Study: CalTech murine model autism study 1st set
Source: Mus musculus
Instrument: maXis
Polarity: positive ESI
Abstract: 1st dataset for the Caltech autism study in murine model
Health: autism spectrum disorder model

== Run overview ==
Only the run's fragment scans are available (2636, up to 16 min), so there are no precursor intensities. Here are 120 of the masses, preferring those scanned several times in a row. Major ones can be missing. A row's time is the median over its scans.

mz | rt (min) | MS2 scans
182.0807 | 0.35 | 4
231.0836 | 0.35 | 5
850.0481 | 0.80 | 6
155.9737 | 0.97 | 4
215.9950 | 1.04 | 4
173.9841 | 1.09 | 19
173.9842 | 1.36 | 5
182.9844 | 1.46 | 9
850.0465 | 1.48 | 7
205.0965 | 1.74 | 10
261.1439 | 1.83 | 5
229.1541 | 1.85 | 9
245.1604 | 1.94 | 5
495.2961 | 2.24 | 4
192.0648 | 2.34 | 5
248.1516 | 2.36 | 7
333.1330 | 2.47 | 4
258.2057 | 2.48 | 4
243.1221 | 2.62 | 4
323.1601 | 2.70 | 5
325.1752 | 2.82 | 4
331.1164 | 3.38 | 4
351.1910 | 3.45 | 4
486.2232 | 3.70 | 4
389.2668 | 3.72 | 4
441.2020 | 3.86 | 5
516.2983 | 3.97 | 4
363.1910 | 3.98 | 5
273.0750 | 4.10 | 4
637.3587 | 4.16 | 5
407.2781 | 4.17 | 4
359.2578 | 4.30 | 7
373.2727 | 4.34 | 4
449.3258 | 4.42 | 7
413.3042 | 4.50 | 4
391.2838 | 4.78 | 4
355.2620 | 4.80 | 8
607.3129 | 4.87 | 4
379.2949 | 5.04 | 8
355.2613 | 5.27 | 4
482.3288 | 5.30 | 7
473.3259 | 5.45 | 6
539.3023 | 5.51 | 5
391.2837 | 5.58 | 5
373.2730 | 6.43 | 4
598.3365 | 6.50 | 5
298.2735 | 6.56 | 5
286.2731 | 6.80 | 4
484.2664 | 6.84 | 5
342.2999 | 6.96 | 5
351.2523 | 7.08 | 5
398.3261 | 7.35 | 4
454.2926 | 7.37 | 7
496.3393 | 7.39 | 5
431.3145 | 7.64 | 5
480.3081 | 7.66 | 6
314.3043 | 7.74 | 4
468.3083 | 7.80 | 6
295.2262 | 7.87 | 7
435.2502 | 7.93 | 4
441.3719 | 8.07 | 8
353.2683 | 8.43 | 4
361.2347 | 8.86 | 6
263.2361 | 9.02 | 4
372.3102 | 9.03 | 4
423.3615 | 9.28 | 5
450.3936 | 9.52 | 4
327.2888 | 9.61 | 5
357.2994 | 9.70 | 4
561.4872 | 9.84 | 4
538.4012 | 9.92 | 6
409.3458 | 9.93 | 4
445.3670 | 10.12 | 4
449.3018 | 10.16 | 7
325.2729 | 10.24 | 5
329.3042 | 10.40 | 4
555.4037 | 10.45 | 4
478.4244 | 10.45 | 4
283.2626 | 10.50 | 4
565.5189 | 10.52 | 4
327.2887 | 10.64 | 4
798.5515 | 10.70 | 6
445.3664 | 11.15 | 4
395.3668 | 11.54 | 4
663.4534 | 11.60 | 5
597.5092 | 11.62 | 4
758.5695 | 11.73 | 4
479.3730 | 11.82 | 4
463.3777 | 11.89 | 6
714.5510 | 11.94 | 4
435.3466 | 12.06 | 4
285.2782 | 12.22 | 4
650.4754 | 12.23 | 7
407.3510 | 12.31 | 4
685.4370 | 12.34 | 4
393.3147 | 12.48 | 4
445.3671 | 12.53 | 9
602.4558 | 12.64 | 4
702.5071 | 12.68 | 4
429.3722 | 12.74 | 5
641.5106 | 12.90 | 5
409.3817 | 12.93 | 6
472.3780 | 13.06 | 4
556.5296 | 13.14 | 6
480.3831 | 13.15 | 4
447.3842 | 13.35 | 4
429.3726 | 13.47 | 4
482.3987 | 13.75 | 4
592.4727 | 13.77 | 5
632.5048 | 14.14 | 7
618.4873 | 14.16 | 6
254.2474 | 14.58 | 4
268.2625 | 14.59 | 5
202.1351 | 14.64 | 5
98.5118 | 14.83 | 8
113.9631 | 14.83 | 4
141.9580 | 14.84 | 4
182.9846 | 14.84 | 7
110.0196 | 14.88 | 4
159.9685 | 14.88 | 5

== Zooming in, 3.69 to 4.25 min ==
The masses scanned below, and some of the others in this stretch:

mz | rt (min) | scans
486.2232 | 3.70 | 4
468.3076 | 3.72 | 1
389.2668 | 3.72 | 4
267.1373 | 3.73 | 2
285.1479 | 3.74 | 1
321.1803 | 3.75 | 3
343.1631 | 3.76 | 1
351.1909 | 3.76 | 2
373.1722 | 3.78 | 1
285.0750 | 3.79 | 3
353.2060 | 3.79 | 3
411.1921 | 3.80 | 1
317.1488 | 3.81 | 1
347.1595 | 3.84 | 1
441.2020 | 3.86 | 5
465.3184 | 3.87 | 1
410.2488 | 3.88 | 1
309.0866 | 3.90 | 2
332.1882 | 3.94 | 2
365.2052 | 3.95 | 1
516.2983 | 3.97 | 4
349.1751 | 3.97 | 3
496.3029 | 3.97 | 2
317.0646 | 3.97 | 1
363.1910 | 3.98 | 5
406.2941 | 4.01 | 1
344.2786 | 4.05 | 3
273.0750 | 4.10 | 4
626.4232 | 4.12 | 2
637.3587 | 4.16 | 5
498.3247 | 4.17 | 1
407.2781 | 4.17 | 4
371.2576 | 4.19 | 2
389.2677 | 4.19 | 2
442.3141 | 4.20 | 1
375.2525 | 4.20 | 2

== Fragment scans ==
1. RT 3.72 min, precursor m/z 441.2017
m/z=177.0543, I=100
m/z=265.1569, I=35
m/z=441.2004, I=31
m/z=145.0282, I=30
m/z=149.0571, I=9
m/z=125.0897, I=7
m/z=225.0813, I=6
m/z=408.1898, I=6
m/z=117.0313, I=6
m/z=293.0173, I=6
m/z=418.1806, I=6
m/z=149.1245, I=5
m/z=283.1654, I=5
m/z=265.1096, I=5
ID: [M+H]+ of C24H28N2O6; best candidate, uncertain: Diferuloyl putrescine, COc1cc(C=CC(=O)NCCCCNC(=O)C=Cc2ccc(O)c(OC)c2)ccc1O. Likely class: Cinnamic acids and derivatives.
Peaks: 441.2004 C24H29N2O6+ precursor; 283.1654 C14H23N2O4+; 265.1569 C19H21O+; 177.0543 C10H9O3+; 145.0282 C9H5O2+
Ranked candidates for C24H28N2O6 [M+H]+: Diferuloyl putrescine, COc1cc(C=CC(=O)NCCCCNC(=O)C=Cc2ccc(O)c(OC)c2)ccc1O 52%; COc1ccc(C=CC(=O)NCCCCNC(=O)C=Cc2ccc(OC)c(O)c2)cc1O 3%; none of these 45%

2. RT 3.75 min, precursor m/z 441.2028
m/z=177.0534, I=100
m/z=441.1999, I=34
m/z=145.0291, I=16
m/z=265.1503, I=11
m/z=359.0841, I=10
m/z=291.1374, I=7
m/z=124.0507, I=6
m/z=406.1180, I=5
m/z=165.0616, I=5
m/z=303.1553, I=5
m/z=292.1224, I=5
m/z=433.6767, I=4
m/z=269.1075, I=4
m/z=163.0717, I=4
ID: Tentatively Diferuloyl putrescine, COc1cc(C=CC(=O)NCCCCNC(=O)C=Cc2ccc(O)c(OC)c2)ccc1O or a related isomer (C24H28N2O6, [M+H]+).
Peaks: 441.1999 C24H29N2O6+ precursor; 303.1553 C13H23N2O6+; 291.1374 C20H19O2+; 177.0534 C10H9O3+; 163.0717 C5H11N2O4+
Ranked candidates for C24H28N2O6 [M+H]+: Diferuloyl putrescine, COc1cc(C=CC(=O)NCCCCNC(=O)C=Cc2ccc(O)c(OC)c2)ccc1O 32%; COc1ccc(C=CC(=O)NCCCCNC(=O)C=Cc2ccc(OC)c(O)c2)cc1O 4%; none of these 64%

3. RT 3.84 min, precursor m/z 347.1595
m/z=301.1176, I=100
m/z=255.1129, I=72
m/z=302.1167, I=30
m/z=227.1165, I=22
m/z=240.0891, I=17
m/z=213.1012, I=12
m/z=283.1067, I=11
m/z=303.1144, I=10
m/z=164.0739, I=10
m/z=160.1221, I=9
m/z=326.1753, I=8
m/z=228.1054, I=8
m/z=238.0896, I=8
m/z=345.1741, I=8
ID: Tentative composition C18H23N2O5+.
Peaks: 301.1176 C16H17N2O4+ (loss of C2H6O); 283.1067 C16H15N2O3+; 255.1129 C15H15N2O2+ (loss of C3H8O3); 240.0891 C14H12N2O2+•; 227.1165 C14H15N2O+; 213.1012 C13H13N2O+

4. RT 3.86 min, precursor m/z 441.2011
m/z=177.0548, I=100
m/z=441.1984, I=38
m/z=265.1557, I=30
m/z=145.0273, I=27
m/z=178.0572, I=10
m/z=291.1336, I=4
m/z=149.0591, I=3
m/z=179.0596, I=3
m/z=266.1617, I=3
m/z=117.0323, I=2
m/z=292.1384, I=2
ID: Tentative: Diferuloyl putrescine (C24H28N2O6, [M+H]+), COc1cc(C=CC(=O)NCCCCNC(=O)C=Cc2ccc(O)c(OC)c2)ccc1O, or a close isomer. Class: Benzenoids > Phenols.
Peaks: 441.1984 C24H29N2O6+ precursor; 291.1336 C15H19N2O4+; 177.0548 C10H9O3+; 149.0591 C9H9O2+; 145.0273 C9H5O2+; 117.0323 C8H5O+

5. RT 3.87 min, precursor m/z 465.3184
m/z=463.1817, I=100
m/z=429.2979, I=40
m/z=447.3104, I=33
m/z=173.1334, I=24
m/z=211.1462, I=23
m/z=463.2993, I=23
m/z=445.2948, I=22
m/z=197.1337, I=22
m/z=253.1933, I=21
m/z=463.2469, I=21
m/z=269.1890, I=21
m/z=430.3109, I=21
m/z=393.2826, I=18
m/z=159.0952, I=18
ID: Mass differences fit 2 H2O to 429.2979.

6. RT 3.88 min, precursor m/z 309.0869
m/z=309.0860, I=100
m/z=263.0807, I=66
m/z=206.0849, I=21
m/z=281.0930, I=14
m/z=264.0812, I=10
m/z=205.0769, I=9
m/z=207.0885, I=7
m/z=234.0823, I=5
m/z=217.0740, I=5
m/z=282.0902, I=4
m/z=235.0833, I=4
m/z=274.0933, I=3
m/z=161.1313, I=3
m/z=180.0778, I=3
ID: C17H13N2O4+; most likely C17H12N2O4 as [M+H]+. No structure assigned. A better scan would help confirm this.
Peaks: 309.0860 C17H13N2O4+ precursor; 263.0807 C16H11N2O2+ (loss of CH2O2)
Ranked candidates for C17H12N2O4 [M+H]+: Flazin, O=C(O)c1cc2c([nH]c3ccccc32)c(-c2ccc(CO)o2)n1 47%; O=C1c2ncccc2-c2[nH]c(=O)c3cc(CO)c(CO)cc3c21 3%; none of these 50%

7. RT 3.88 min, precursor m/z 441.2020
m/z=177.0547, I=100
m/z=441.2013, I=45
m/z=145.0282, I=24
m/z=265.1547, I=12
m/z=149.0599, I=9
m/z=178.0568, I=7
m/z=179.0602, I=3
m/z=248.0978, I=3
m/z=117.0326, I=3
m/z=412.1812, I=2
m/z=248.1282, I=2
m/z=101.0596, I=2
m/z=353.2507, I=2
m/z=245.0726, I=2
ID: Formula C24H28N2O6, ion [M+H]+. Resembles Diferuloyl putrescine (Oc1ccc(C=CC(=O)NCCCCNC(=O)C=Cc2ccc(O)c(OC)c2)cc1OC) but not peak for peak; possibly an isomer. Belongs to Phenols.
Peaks: 441.2013 C24H29N2O6+ precursor; 265.1547 C14H21N2O3+; 248.1282 C14H18NO3+; 177.0547 C10H9O3+; 149.0599 C9H9O2+; 145.0282 C9H5O2+; 117.0326 C8H5O+

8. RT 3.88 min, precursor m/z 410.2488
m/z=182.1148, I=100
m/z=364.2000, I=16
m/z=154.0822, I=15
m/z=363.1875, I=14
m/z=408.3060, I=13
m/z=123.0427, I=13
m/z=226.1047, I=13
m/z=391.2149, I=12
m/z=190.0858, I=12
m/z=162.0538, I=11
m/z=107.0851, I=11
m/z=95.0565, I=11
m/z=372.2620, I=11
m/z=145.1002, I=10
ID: Low-mass fragments fit 145.1002 C11H13+, 107.0851 C8H11+.

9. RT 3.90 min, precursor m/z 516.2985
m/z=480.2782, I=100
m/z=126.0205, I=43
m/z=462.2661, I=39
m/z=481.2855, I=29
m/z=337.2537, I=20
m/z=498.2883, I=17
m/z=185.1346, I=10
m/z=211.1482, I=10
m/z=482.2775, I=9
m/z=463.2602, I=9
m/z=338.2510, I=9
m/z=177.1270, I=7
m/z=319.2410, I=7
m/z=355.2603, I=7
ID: [M+H]+ of C26H45NO7S: taurohyocholic acid, CC(CCC(=O)NCCS(=O)(=O)O)C1CCC2C3C(O)C(O)C4CC(O)CCC4(C)C3CCC12C, or an isomer much like it. Likely class: Steroids and steroid derivatives.
Peaks: 498.2883 C26H44NO6S+ (loss of H2O); 481.2855 C26H43NO5S+•; 480.2782 C26H42NO5S+ (loss of 2 H2O); 462.2661 C26H40NO4S+ (loss of 3 H2O); 355.2603 C24H35O2+; 338.2510 C20H36NOS+; 337.2537 C21H37OS+; 319.2410 C24H31+; 211.1482 C16H19+; 185.1346 C11H21S+; 177.1270 C12H17O+
Ranked candidates for C26H45NO7S [M+H]+: taurohyocholic acid, CC(CCC(=O)NCCS(=O)(=O)O)C1CCC2C3C(O)C(O)C4CC(O)CCC4(C)C3CCC12C 27%; CC(CCC(=O)NCCS(=O)(=O)O)C1CCC2C3CC(O)C4CC(O)CCC4(C)C3CC(O)C12C 7%; CC(CCC(=O)NCCS(=O)(=O)O)C1CCC2C3(O)CCC4CC(O)CCC4(C)C3CC(O)C12C 5%; none of these 61%

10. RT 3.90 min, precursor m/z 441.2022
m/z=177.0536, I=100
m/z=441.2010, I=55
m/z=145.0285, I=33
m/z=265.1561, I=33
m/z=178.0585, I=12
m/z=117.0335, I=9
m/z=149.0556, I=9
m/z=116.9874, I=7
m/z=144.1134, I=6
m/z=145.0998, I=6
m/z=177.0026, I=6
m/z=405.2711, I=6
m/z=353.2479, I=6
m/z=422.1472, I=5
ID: [M+H]+ of C24H28N2O6; best candidate, uncertain: Diferuloyl putrescine, COc1cc(C=CC(=O)NCCCCNC(=O)C=Cc2ccc(O)c(OC)c2)ccc1O. Likely class: Cinnamic acids and derivatives.
Peaks: 441.2010 C24H29N2O6+ precursor; 177.0536 C10H9O3+; 149.0556 C4H9N2O4+; 145.0998 C11H13+; 145.0285 C9H5O2+; 117.0335 C8H5O+
Ranked candidates for C24H28N2O6 [M+H]+: Diferuloyl putrescine, COc1cc(C=CC(=O)NCCCCNC(=O)C=Cc2ccc(O)c(OC)c2)ccc1O 52%; none of these 48%

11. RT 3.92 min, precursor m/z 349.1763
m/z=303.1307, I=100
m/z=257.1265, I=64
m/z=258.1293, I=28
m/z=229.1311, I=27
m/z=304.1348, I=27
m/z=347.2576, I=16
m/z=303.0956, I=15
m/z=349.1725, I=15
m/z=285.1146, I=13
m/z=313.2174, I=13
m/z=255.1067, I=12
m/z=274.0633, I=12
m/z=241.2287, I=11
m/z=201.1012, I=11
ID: Tentative composition C18H25N2O5+. A better scan would help confirm this. Some main peaks are unassigned, so the spectrum may be mixed.

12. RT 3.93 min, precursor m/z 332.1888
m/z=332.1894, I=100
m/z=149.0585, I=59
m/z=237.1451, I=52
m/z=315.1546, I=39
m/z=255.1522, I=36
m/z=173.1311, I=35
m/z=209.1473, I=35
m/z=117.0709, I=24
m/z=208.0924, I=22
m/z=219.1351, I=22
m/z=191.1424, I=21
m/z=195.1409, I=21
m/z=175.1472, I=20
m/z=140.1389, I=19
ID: Low-mass fragments fit 173.1311 C13H17+.

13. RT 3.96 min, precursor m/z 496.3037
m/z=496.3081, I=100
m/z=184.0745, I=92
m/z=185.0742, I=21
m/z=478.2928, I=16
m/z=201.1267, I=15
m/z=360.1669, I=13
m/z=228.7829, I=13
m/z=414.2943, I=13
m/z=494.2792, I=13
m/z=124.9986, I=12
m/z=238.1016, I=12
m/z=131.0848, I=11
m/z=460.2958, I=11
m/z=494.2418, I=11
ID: Mass differences fit H2O to 478.2928. Low-mass fragments fit 131.0848 C10H11+.

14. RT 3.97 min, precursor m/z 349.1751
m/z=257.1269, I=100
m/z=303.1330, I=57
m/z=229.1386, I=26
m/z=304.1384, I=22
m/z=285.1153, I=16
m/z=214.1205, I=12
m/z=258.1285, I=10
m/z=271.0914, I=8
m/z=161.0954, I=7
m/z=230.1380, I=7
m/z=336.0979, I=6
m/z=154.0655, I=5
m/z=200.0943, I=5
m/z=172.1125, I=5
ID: Tentative composition C18H25N2O5+.
Peaks: 303.1330 C16H19N2O4+ (loss of C2H6O); 257.1269 C15H17N2O2+ (loss of C3H8O3); 230.1380 C11H20NO4+; 172.1125 C12H14N+; 161.0954 C11H13O+; 154.0655 C11H8N+

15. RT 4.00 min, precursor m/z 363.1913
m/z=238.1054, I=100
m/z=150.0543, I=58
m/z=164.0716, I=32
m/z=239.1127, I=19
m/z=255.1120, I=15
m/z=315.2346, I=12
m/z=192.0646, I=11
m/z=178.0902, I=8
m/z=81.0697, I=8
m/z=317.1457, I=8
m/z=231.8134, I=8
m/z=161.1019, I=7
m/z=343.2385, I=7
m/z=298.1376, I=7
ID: Tentative composition C19H27N2O5+.

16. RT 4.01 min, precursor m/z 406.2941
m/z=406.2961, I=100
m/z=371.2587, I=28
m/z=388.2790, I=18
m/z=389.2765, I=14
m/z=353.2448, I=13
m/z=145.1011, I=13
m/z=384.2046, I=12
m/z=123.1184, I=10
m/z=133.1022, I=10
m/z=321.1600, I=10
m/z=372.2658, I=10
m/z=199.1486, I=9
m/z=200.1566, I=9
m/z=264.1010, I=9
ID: Ion formula C24H40NO4+; adduct and structure open.

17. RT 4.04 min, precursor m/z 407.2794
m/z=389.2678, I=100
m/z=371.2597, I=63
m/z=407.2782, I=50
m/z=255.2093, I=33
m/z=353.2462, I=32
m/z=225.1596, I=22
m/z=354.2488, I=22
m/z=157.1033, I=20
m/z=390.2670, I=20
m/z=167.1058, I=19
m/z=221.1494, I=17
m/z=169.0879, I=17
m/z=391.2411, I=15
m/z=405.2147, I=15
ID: C24H39O5+; most likely C24H38O5 as [M+H]+. No structure assigned.

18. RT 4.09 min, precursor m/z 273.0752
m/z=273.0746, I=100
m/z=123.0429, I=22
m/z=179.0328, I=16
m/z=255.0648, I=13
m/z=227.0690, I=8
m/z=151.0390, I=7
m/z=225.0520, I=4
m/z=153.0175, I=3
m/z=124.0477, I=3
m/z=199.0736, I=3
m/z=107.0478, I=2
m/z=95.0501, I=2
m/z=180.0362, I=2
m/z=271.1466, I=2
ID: [M+H]+ of C15H12O5; best candidate, uncertain: BIDD:ER0071, O=C1c2c(O)cc(O)cc2OCC1c1ccc(O)cc1. Likely class: Isoflavonoids.
Peaks: 273.0746 C15H13O5+ precursor; 255.0648 C15H11O4+ (loss of H2O); 227.0690 C14H11O3+ (loss of CH2O2); 179.0328 C9H7O4+ (loss of C6H6O); 153.0175 C7H5O4+; 151.0390 C8H7O3+; 123.0429 C7H7O2+; 107.0478 C7H7O+
Ranked candidates for C15H12O5 [M+H]+: BIDD:ER0071, O=C1c2c(O)cc(O)cc2OCC1c1ccc(O)cc1 50%; 6-Hydroxydihydrodaidzein, O=C1c2cc(O)c(O)cc2OCC1c1ccc(O)cc1 18%; 8-Hydroxydihydrodaidzein, O=C1c2ccc(O)c(O)c2OCC1c1ccc(O)cc1 5%; 7,8-dihydroxy-3-(4-hydroxyphenyl)-3,4-dihydrochromen-2-one, O=C1Oc2c(ccc(O)c2O)CC1c1ccc(O)cc1 4%; none of these 23%

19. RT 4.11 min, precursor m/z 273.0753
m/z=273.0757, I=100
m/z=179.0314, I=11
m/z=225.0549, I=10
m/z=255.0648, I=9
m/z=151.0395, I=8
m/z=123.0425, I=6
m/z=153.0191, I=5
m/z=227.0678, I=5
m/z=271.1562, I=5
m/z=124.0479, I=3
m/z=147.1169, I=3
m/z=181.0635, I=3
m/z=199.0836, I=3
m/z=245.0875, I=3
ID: Ion formula C15H13O5+; adduct and structure open.

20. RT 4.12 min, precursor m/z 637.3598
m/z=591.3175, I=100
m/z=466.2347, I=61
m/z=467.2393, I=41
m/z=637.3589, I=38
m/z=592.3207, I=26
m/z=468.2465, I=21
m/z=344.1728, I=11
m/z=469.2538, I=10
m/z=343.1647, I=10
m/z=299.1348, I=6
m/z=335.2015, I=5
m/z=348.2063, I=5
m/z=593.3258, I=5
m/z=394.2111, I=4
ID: Tentative composition C35H49N4O7+.
Peaks: 637.3589 C35H49N4O7+ precursor; 591.3175 C33H43N4O6+ (loss of C2H6O); 469.2538 C26H35N3O5+•; 468.2465 C26H34N3O5+; 466.2347 C28H34O6+•; 394.2111 C23H28N3O3+; 348.2063 C22H26N3O+; 344.1728 C19H24N2O4+•; 343.1647 C19H23N2O4+; 299.1348 C12H19N4O5+

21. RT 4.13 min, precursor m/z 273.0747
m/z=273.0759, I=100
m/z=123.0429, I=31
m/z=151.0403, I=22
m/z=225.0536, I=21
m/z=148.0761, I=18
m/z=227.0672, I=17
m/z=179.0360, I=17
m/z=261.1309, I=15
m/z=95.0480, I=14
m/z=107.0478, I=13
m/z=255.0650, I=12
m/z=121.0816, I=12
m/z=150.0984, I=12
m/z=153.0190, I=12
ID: Ion formula C15H13O5+; adduct and structure open.

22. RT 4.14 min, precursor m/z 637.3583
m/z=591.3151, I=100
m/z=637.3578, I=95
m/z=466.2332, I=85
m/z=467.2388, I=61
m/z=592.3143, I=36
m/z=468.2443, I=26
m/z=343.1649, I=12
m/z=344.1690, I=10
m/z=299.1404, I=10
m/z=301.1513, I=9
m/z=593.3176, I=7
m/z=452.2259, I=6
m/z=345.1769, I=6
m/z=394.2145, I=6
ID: Tentative composition C35H49N4O7+.
Peaks: 637.3578 C35H49N4O7+ precursor; 592.3143 C34H44N2O7+•; 591.3151 C33H43N4O6+ (loss of C2H6O); 467.2388 C26H33N3O5+•; 466.2332 C26H32N3O5+; 344.1690 C16H26NO7+; 343.1649 C19H23N2O4+

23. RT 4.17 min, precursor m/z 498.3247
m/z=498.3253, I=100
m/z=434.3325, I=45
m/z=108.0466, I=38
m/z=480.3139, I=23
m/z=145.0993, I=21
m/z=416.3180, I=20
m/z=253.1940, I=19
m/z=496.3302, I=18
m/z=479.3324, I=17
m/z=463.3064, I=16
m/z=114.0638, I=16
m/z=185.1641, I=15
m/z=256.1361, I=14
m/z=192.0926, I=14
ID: Mass differences fit H2O to 480.3139.

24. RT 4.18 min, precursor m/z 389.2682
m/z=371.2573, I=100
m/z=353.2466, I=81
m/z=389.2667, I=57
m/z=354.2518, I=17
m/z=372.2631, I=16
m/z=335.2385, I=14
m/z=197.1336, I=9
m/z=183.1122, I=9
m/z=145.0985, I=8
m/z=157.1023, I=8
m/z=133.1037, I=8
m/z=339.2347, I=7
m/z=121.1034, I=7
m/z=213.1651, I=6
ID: Appears at about the same time as scan 17, and together they fit one molecule, C24H38O5, as [M+H]+ there and [M+H-H2O]+ here. That would make the ion C24H37O4+.
Peaks: 389.2667 C24H37O4+ precursor; 371.2573 C24H35O3+ (loss of H2O); 353.2466 C24H33O2+ (loss of 2 H2O)
Ranked candidates for C24H36O4 [M+H]+: 3,12-Diketocholanic acid, CC(CCC(=O)O)C1CCC2C3CCC4CC(=O)CCC4(C)C3CC(=O)C12C 6%; 3beta-Hydroxy-11-oxo-5beta-chol-8-en-24-oic Acid, CC(CCC(=O)O)C1CCC2C3=C(C(=O)CC21C)C1(C)CCC(O)CC1CC3 5%; 7alpha-hydroxy-3-oxochol-4-en-24-oate, CC(CCC(=O)O)C1CCC2C3C(O)CC4=CC(=O)CCC4(C)C3CCC12C 3%; none of these 86%

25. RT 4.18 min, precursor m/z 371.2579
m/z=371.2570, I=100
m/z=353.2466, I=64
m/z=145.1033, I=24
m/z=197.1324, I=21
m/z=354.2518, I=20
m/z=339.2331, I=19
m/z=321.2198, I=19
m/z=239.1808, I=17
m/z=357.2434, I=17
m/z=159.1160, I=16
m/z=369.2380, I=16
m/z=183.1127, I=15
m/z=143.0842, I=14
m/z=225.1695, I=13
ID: Elutes with scan 17, and the two masses fit one molecule, C24H38O5, as [M+H]+ there and [M+H-2H2O]+ here. The ion is then C24H35O3+.

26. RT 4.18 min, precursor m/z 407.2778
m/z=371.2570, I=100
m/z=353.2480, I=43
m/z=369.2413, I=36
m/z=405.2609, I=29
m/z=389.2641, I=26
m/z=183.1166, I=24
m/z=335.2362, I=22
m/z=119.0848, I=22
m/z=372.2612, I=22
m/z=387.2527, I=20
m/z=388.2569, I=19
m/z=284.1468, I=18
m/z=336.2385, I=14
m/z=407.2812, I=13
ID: Ion formula C24H39O5+; adduct and structure open.

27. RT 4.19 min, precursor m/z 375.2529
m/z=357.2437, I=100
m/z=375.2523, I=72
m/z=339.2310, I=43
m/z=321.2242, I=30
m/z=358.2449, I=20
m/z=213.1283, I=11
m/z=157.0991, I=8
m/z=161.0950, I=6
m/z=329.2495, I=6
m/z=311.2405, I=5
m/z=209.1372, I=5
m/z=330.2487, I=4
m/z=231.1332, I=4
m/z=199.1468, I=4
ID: C23H35O4+; most likely C23H34O4 as [M+H]+. No structure assigned.

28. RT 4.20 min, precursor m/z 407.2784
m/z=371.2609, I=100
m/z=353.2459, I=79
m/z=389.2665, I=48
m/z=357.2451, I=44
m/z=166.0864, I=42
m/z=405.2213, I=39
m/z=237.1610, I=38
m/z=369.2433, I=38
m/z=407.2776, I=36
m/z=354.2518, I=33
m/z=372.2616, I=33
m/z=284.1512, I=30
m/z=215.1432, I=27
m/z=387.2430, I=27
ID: C24H39O5+; most likely C24H38O5 as [M+H]+. No structure assigned.

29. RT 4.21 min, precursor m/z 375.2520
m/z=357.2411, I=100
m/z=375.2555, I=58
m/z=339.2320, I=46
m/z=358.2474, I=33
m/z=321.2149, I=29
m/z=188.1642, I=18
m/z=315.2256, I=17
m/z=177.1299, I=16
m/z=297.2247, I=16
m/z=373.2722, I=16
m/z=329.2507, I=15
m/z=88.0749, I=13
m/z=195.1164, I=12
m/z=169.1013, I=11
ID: Mass differences fit H2O to 357.2411. Low-mass fragments fit 169.1013 C13H13+, 88.0749 C4H10NO+.

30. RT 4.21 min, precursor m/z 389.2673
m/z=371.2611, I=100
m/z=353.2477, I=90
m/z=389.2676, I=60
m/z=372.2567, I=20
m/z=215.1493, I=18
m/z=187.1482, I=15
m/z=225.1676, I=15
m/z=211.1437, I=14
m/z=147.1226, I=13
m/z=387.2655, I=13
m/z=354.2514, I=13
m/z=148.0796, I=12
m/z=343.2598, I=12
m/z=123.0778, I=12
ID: Appears at about the same time as scan 17, and together they fit one molecule, C24H38O5, as [M+H]+ there and [M+H-H2O]+ here. The ion is then C24H37O4+.

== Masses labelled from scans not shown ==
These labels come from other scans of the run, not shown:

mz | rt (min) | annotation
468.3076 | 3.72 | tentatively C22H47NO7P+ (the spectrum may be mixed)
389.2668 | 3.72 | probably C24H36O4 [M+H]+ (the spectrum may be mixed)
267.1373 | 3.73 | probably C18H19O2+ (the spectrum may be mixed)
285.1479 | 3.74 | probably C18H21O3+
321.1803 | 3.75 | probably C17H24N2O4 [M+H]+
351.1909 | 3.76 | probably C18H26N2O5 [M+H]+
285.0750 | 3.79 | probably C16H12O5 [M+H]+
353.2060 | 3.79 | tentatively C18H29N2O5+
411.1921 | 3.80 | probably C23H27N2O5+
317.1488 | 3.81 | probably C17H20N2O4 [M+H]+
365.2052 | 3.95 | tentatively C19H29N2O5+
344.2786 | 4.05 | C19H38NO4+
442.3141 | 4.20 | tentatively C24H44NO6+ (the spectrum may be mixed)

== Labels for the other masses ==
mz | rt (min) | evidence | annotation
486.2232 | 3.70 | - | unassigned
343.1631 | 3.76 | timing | probably [M+Na]+ of the molecule that gives 321.1803 (C17H24N2O4)
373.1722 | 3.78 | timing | probably [M+Na]+ of the molecule that gives 351.1909 (C18H26N2O5)
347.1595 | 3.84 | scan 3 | tentatively C18H23N2O5+
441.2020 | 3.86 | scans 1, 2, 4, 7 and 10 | tentatively Diferuloyl putrescine, C24H28N2O6 [M+H]+
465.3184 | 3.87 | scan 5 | unassigned
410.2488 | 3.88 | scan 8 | unassigned
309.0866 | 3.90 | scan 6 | probably C17H12N2O4 [M+H]+
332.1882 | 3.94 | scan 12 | unassigned
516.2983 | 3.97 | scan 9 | taurohyocholic acid or an isomer, C26H45NO7S [M+H]+
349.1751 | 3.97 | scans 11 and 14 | tentatively C18H25N2O5+ (the spectrum may be mixed)
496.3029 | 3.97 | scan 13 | unassigned
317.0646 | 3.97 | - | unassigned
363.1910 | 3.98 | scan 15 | tentatively C19H27N2O5+
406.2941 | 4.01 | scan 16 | probably C24H40NO4+
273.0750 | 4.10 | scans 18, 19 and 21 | tentatively BIDD:ER0071, C15H12O5 [M+H]+
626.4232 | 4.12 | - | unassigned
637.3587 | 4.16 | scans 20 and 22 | tentatively C35H49N4O7+
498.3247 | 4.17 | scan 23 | unassigned
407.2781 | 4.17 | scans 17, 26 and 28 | probably C24H38O5 [M+H]+
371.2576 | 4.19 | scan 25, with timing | probably [M+H-2H2O]+ of the molecule that gives 407.2781 (C24H38O5)
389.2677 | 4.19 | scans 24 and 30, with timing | probably [M+H-H2O]+ of the molecule that gives 407.2781 (C24H38O5)
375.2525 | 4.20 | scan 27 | probably C23H34O4 [M+H]+

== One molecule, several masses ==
- At 3.75 min, 2 masses probably come from one molecule, C17H24N2O4: 321.1803 [M+H]+ and 343.1631 [M+Na]+.
- At 3.76 min, 2 masses probably come from one molecule, C18H26N2O5: 351.1909 [M+H]+ and 373.1722 [M+Na]+.
- At 4.17 min, 3 masses probably come from one molecule, C24H38O5: 407.2781 [M+H]+, 389.2677 [M+H-H2O]+ and 371.2576 [M+H-2H2O]+.